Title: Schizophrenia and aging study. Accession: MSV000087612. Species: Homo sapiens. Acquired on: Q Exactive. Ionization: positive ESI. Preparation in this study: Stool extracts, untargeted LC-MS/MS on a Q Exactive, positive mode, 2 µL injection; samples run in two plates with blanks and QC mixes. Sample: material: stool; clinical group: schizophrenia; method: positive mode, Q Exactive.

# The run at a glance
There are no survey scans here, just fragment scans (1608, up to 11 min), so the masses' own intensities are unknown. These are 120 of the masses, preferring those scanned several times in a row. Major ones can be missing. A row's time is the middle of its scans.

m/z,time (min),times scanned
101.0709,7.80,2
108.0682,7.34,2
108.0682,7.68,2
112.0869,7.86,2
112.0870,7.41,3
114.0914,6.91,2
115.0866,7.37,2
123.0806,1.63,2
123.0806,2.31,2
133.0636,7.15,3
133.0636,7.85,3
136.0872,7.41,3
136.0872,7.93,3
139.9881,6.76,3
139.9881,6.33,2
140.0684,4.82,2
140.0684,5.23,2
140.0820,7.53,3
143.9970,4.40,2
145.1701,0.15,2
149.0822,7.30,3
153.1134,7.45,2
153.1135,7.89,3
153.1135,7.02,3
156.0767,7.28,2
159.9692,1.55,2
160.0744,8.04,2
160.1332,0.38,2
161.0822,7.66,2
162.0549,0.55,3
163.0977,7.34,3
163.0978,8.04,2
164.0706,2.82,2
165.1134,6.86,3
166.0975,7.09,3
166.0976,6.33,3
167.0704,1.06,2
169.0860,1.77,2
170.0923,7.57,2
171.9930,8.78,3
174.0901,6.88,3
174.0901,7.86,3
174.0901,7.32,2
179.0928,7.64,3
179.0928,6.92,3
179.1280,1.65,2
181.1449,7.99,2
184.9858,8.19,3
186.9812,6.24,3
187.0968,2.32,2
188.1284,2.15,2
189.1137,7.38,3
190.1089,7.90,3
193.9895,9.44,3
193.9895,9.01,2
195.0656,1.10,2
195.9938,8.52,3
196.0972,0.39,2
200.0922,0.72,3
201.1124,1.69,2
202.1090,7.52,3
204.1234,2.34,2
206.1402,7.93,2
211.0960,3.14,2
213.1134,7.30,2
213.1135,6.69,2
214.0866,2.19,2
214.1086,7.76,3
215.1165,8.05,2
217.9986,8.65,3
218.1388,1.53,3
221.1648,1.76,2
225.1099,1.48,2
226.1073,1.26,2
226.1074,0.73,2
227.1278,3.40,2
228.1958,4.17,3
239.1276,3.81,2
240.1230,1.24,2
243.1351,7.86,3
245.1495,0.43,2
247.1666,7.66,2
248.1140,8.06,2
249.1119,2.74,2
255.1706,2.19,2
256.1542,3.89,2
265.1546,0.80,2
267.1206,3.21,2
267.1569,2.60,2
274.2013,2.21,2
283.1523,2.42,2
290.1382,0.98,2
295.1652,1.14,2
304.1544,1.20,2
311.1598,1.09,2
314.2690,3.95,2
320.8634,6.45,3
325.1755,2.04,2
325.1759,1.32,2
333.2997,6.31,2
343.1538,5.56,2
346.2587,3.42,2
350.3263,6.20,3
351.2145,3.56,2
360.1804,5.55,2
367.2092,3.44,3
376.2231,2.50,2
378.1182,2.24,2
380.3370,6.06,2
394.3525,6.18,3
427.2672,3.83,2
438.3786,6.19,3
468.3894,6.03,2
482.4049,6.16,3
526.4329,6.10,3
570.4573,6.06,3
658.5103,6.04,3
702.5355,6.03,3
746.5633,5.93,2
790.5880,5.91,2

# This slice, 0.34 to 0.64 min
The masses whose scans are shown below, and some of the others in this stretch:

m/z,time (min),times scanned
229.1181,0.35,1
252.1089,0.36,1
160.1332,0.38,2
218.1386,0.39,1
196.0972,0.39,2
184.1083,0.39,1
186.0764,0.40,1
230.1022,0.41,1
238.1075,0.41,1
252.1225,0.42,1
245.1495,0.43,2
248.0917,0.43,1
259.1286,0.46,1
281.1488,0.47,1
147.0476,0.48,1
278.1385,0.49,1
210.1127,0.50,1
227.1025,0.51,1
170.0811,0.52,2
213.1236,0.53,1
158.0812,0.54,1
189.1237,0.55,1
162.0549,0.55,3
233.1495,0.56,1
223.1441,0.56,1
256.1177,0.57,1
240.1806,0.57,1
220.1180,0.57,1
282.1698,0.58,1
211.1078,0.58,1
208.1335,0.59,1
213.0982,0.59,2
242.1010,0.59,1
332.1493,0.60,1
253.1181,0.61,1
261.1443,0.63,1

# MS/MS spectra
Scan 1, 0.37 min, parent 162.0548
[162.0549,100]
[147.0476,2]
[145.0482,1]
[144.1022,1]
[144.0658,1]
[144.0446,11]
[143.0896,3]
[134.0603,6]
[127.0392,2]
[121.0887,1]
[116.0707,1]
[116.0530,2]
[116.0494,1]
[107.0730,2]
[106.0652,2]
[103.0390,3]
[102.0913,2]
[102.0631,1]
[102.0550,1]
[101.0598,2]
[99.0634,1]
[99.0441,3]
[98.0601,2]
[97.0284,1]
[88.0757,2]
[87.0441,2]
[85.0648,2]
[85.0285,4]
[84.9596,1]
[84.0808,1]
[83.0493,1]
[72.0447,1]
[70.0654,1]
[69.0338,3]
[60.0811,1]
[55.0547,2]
Likely formula C9H7NO2 ([M+H]+, ion C9H8NO2+).

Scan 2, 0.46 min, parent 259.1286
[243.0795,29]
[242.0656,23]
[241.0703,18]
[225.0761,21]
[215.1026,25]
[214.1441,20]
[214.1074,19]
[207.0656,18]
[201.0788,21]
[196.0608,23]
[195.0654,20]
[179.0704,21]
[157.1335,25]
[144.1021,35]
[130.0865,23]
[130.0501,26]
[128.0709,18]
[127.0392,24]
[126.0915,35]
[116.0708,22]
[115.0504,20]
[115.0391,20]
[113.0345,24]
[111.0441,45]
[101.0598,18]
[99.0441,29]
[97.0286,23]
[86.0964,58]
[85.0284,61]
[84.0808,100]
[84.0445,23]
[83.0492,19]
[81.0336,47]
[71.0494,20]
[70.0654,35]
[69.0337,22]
Best ion formula, uncertain: C11H19N2O5+.
Fragment ions: 69.0337 C4H5O+; 70.0654 C4H8N+; 71.0494 C4H7O+; 81.0336 C5H5O+; 83.0492 C5H7O+; 84.0445 C4H6NO+; 84.0808 C5H10N+; 85.0284 C4H5O2+; 86.0964 C5H12N+; 97.0286 C5H5O2+; 99.0441 C5H7O2+; 101.0598 C5H9O2+; 111.0441 C6H7O2+; 113.0345 C4H5N2O2+; 115.0391 C5H7O3+; 115.0504 C4H7N2O2+; 116.0708 C5H10NO2+; 126.0915 C7H12NO+; 127.0392 C6H7O3+; 128.0709 C6H10NO2+; 130.0501 C5H8NO3+; 130.0865 C6H12NO2+; 144.1021 C7H14NO2+; 157.1335 C8H17N2O+; 179.0704 C10H11O3+; 195.0654 C10H11O4+; 196.0608 C9H10NO4+; 214.1074 C10H16NO4+; 215.1026 C9H15N2O4+

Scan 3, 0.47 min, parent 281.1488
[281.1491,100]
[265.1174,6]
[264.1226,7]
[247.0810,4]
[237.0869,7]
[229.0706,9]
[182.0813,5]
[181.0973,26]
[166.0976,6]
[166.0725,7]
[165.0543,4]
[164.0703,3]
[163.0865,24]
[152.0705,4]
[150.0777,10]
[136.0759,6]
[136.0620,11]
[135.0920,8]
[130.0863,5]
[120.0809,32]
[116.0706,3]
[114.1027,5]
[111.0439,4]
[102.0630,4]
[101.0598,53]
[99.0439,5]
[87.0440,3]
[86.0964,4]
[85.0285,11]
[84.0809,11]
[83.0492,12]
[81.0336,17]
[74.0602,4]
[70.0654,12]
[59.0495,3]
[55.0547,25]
Precursor loses NH3 to 264.1226, C6H10O4 to 135.0920. Ranked ion formulas (unconfirmed): C14H21N2O4+, score 0.75. The first would be C14H20N2O4 as [M+H]+. If C14H21N2O4+: assigned product ions: 265.1174 C13H17N2O4+, 264.1226 C14H18NO4+, 237.0869 C11H13N2O4+, 182.0813 C9H12NO3+, 181.0973 C9H13N2O2+, 165.0543 C9H9O3+, 164.0703 C9H10NO2+, 163.0865 C9H11N2O+, 152.0705 C8H10NO2+, 136.0759 C8H10NO+, 135.0920 C8H11N2+, 130.0863 C6H12NO2+, 120.0809 C8H10N+, 116.0706 C5H10NO2+, 111.0439 C6H7O2+, 101.0598 C5H9O2+, 99.0439 C5H7O2+, 87.0440 C4H7O2+, 86.0964 C5H12N+, 85.0285 C4H5O2+, 84.0809 C5H10N+, 83.0492 C5H7O+, 81.0336 C5H5O+, 74.0602 C3H8NO+, 70.0654 C4H8N+, 59.0495 C3H7O+, 55.0547 C4H7+. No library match.

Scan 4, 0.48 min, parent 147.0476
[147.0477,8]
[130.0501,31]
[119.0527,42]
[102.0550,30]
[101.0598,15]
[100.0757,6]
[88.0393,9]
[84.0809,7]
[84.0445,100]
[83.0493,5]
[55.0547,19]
Best ion formula, uncertain: C6H11O2S+. The call may need more than this one scan. Some main peaks are unassigned, so the spectrum may be mixed.

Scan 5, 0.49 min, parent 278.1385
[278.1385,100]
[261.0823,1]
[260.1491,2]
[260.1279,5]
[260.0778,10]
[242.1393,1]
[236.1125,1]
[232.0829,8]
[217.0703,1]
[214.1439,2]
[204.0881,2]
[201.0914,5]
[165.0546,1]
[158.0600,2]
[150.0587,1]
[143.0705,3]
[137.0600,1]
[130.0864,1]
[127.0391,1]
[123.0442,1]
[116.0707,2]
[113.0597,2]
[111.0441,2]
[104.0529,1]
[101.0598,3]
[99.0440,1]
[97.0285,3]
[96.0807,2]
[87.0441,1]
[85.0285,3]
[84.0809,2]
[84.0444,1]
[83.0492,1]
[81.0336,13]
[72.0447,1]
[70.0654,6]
Likely formula C15H19NO4 ([M+H]+, ion C15H20NO4+). A better scan would help confirm this.
Fragment ions: 70.0654 C4H8N+; 72.0447 C3H6NO+; 81.0336 C5H5O+; 83.0492 C5H7O+; 84.0444 C4H6NO+; 84.0809 C5H10N+; 85.0285 C4H5O2+; 87.0441 C4H7O2+; 96.0807 C6H10N+; 97.0285 C5H5O2+; 99.0440 C5H7O2+; 101.0598 C5H9O2+; 111.0441 C6H7O2+; 113.0597 C6H9O2+; 116.0707 C5H10NO2+; 123.0442 C7H7O2+; 127.0391 C6H7O3+; 130.0864 C6H12NO2+; 137.0600 C8H9O2+; 143.0705 C7H11O3+; 158.0600 C10H8NO+; 165.0546 C9H9O3+; 201.0914 C13H13O2+; 260.1279 C15H18NO3+; 278.1385 C15H20NO4+ (precursor)

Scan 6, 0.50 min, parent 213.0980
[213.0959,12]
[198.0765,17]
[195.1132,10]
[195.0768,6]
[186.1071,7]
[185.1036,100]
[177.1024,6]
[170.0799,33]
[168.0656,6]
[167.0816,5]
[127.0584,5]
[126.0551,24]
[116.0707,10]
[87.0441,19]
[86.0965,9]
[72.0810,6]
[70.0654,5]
[M+H]+ of C8H12N4O3; best candidate, uncertain: CN(C=O)c1c(N)n(C)c(=O)n(C)c1=O. Likely class: Diazines.
Structure candidates for C8H12N4O3 [M+H]+, most likely first: CN(C=O)c1c(N)n(C)c(=O)n(C)c1=O, p=0.61; none of these, p=0.39
Fragment ions: 70.0654 C4H8N+; 72.0810 C4H10N+; 86.0965 C5H12N+; 87.0441 C4H7O2+; 116.0707 C5H10NO2+; 126.0551 C6H8NO2+; 170.0799 C6H10N4O2+•; 185.1036 C7H13N4O2+; 213.0959 C8H13N4O3+ (precursor)

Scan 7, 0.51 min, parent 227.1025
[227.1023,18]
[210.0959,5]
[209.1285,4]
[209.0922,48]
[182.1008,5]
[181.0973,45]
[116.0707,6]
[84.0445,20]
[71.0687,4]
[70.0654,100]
Likely Cyclo(Pro-Glu), O=C(O)CCC1NC(=O)C2CCCN2C1=O or a close isomer (C10H14N2O4, [M+H]+). Likely class: Carboxylic acids and derivatives.
Fragment ions: 70.0654 C4H8N+; 84.0445 C4H6NO+; 116.0707 C5H10NO2+; 181.0973 C9H13N2O2+; 209.0922 C10H13N2O3+; 227.1023 C10H15N2O4+ (precursor)

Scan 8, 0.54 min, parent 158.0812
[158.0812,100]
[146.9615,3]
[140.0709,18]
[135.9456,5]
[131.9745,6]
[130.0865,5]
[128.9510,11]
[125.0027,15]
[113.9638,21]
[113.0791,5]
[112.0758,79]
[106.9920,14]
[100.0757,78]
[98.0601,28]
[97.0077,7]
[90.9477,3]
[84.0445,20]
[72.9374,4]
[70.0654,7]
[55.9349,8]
Likely formula C7H11NO3 ([M+H]+, ion C7H12NO3+).
Structure candidates for C7H11NO3 [M+H]+, most likely first: N-acetylproline, CC(=O)N1CCCC1C(=O)O, p=0.14; none of these, p=0.86
Fragment ions: 70.0654 C4H8N+; 84.0445 C4H6NO+; 98.0601 C5H8NO+; 100.0757 C5H10NO+; 112.0758 C6H10NO+; 130.0865 C6H12NO2+; 140.0709 C7H10NO2+; 158.0812 C7H12NO3+ (precursor)

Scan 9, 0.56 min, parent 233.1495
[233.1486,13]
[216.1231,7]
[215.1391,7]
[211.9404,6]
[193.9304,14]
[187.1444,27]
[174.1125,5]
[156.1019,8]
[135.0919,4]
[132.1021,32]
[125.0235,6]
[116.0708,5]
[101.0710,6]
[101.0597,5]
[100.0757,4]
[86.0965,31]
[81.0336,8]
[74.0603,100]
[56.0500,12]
Likely formula C10H20N2O4 ([M+H]+, ion C10H21N2O4+). Likely class: Carboxylic acids and derivatives.
Fragment ions: 56.0500 C3H6N+; 74.0603 C3H8NO+; 81.0336 C5H5O+; 86.0965 C5H12N+; 100.0757 C5H10NO+; 101.0597 C5H9O2+; 101.0710 C4H9N2O+; 116.0708 C5H10NO2+; 125.0235 C6H5O3+; 132.1021 C6H14NO2+; 135.0919 C8H11N2+; 156.1019 C8H14NO2+; 174.1125 C8H16NO3+; 187.1444 C9H19N2O2+; 215.1391 C10H19N2O3+; 216.1231 C10H18NO4+; 233.1486 C10H21N2O4+ (precursor)

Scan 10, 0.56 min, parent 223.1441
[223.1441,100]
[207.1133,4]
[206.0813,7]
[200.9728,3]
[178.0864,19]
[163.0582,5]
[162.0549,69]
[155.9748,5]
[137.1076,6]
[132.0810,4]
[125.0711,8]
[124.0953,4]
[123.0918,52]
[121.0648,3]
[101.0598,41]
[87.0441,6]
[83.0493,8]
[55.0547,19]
Best ion formula, uncertain: C12H19N2O2+.
Fragment ions: 55.0547 C4H7+; 83.0493 C5H7O+; 87.0441 C4H7O2+; 101.0598 C5H9O2+; 121.0648 C8H9O+; 123.0918 C7H11N2+; 125.0711 C6H9N2O+; 132.0810 C9H10N+; 137.1076 C8H13N2+; 178.0864 C10H12NO2+; 207.1133 C11H15N2O2+; 223.1441 C12H19N2O2+ (precursor)

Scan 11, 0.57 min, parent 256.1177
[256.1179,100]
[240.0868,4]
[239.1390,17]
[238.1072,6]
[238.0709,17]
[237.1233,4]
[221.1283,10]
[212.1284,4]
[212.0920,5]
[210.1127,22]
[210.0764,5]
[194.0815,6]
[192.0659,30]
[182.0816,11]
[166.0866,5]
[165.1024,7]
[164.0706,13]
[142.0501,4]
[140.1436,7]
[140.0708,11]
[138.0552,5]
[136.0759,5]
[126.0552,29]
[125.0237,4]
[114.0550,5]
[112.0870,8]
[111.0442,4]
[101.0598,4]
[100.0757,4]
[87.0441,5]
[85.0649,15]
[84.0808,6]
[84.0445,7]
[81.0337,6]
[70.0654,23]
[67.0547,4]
Likely formula C12H17NO5 ([M+H]+, ion C12H18NO5+).
Fragment ions: 67.0547 C5H7+; 70.0654 C4H8N+; 81.0337 C5H5O+; 84.0445 C4H6NO+; 84.0808 C5H10N+; 85.0649 C5H9O+; 87.0441 C4H7O2+; 100.0757 C5H10NO+; 101.0598 C5H9O2+; 111.0442 C6H7O2+; 114.0550 C5H8NO2+; 125.0237 C6H5O3+; 126.0552 C6H8NO2+; 136.0759 C8H10NO+; 138.0552 C7H8NO2+; 140.0708 C7H10NO2+; 140.1436 C9H18N+; 142.0501 C6H8NO3+; 164.0706 C9H10NO2+; 166.0866 C9H12NO2+; 182.0816 C9H12NO3+; 192.0659 C10H10NO3+; 194.0815 C10H12NO3+; 210.0764 C10H12NO4+; 210.1127 C11H16NO3+; 212.0920 C10H14NO4+; 212.1284 C11H18NO3+; 238.1072 C12H16NO4+; 240.0868 C11H14NO5+; 256.1179 C12H18NO5+ (precursor)

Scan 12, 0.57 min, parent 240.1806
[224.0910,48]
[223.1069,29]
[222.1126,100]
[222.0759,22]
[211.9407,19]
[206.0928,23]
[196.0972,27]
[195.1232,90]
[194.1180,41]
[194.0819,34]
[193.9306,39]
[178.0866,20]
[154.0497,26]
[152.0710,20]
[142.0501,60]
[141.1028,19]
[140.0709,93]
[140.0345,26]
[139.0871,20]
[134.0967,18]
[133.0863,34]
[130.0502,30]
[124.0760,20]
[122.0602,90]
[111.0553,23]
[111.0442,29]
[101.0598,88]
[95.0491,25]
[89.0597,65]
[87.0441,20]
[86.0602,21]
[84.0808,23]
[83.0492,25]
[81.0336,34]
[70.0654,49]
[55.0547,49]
The ion is C10H26NO5+. A better scan would help confirm this.

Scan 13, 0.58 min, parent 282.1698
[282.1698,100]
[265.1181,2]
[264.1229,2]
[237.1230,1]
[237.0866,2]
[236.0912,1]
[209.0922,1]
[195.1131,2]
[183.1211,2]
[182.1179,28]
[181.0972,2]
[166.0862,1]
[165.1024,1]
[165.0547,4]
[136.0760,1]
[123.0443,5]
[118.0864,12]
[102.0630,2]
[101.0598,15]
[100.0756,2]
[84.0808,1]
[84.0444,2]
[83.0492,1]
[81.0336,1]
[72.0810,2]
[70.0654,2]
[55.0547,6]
Best ion formula, uncertain: C15H24NO4+. The call may need more than this one scan.
Fragment ions: 55.0547 C4H7+; 81.0336 C5H5O+; 83.0492 C5H7O+; 101.0598 C5H9O2+; 123.0443 C7H7O2+; 165.0547 C9H9O3+; 166.0862 C9H12NO2+; 182.1179 C10H16NO2+; 282.1698 C15H24NO4+ (precursor)

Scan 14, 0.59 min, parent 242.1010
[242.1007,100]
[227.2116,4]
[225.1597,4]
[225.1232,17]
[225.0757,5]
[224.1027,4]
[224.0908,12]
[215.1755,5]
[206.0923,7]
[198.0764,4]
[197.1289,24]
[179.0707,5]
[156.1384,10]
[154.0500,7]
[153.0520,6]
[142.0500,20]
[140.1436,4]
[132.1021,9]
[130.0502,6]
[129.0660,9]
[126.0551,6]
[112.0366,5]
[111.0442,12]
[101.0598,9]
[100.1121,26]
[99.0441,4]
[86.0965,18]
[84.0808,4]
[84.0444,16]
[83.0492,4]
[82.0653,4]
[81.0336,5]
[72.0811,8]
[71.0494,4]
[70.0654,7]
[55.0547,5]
Likely formula C9H17NO5 ([M+Na]+, ion C9H17NNaO5+).
Structure candidates for C9H17NO5 [M+Na]+, most likely first: pantothenic acid, CC(C)(CO)C(O)C(=O)NCCC(=O)O, p=0.48; none of these, p=0.52
Fragment ions: 55.0547 C4H7+; 70.0654 C4H8N+; 71.0494 C4H7O+; 72.0811 C4H10N+; 81.0336 C5H5O+; 82.0653 C5H8N+; 83.0492 C5H7O+; 84.0444 C4H6NO+; 84.0808 C5H10N+; 86.0965 C5H12N+; 99.0441 C5H7O2+; 100.1121 C6H14N+; 101.0598 C5H9O2+; 111.0442 C6H7O2+; 112.0366 C3H7NNaO2+; 126.0551 C6H8NO2+; 130.0502 C5H8NO3+; 132.1021 C6H14NO2+; 142.0500 C6H8NO3+; 153.0520 C6H10NaO3+; 154.0500 C7H8NO3+; 242.1007 C9H17NNaO5+ (precursor)

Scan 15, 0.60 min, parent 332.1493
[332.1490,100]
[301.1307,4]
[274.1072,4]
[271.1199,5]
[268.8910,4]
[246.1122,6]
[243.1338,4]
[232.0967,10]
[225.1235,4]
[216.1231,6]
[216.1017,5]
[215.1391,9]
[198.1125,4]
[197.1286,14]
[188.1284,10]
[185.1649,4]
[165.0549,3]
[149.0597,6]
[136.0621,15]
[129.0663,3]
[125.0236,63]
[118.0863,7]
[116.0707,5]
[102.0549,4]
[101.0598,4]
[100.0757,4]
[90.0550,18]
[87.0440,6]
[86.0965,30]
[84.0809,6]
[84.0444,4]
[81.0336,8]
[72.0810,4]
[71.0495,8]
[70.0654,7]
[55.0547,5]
Ranked ion formulas (unconfirmed): C18H22NO5+, score 0.71. If C18H22NO5+: fragments: 274.1072 C15H16NO4+, 246.1122 C14H16NO3+, 232.0967 C13H14NO3+, 216.1231 C10H18NO4+, 216.1017 C13H14NO2+, 198.1125 C10H16NO3+, 165.0549 C9H9O3+, 149.0597 C9H9O2+, 125.0236 C6H5O3+, 118.0863 C5H12NO2+, 116.0707 C5H10NO2+, 102.0549 C4H8NO2+, 101.0598 C5H9O2+, 100.0757 C5H10NO+, 90.0550 C3H8NO2+, 87.0440 C4H7O2+, 86.0965 C5H12N+, 84.0809 C5H10N+, 84.0444 C4H6NO+, 81.0336 C5H5O+, 72.0810 C4H10N+, 71.0495 C4H7O+, 70.0654 C4H8N+, 55.0547 C4H7+. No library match.

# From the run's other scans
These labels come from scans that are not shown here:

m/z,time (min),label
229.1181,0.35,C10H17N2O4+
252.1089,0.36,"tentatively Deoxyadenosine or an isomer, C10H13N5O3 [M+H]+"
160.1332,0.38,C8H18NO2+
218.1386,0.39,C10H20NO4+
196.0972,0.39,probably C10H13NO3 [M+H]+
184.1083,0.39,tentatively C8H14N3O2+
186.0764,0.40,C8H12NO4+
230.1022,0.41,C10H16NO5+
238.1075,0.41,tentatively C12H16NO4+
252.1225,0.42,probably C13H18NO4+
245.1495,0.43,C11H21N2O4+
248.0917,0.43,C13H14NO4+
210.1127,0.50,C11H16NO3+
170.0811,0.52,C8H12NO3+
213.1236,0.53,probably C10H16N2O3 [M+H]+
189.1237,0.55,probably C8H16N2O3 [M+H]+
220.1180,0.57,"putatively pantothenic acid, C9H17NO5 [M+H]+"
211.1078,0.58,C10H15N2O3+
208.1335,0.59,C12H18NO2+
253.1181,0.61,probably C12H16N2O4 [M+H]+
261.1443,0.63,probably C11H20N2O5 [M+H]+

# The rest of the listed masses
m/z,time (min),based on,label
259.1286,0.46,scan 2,tentatively C11H19N2O5+
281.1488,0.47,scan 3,unknown
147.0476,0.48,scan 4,tentatively C6H11O2S+ (the spectrum may be mixed)
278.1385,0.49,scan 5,probably C15H19NO4 [M+H]+
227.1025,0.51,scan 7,"likely Cyclo(Pro-Glu) or an isomer, C10H14N2O4 [M+H]+"
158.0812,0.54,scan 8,probably C7H11NO3 [M+H]+
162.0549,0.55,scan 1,probably C9H7NO2 [M+H]+
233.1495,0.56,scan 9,probably C10H20N2O4 [M+H]+
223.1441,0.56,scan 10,tentatively C12H19N2O2+
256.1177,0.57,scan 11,probably C12H17NO5 [M+H]+
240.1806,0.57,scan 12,probably C10H26NO5+
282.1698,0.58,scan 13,tentatively C15H24NO4+
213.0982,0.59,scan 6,"tentatively CN(C=O)c1c(N)n(C)c(=O)n(C)c1=O, C8H12N4O3 [M+H]+"
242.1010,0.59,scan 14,probably C9H17NO5 [M+Na]+
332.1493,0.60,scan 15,unknown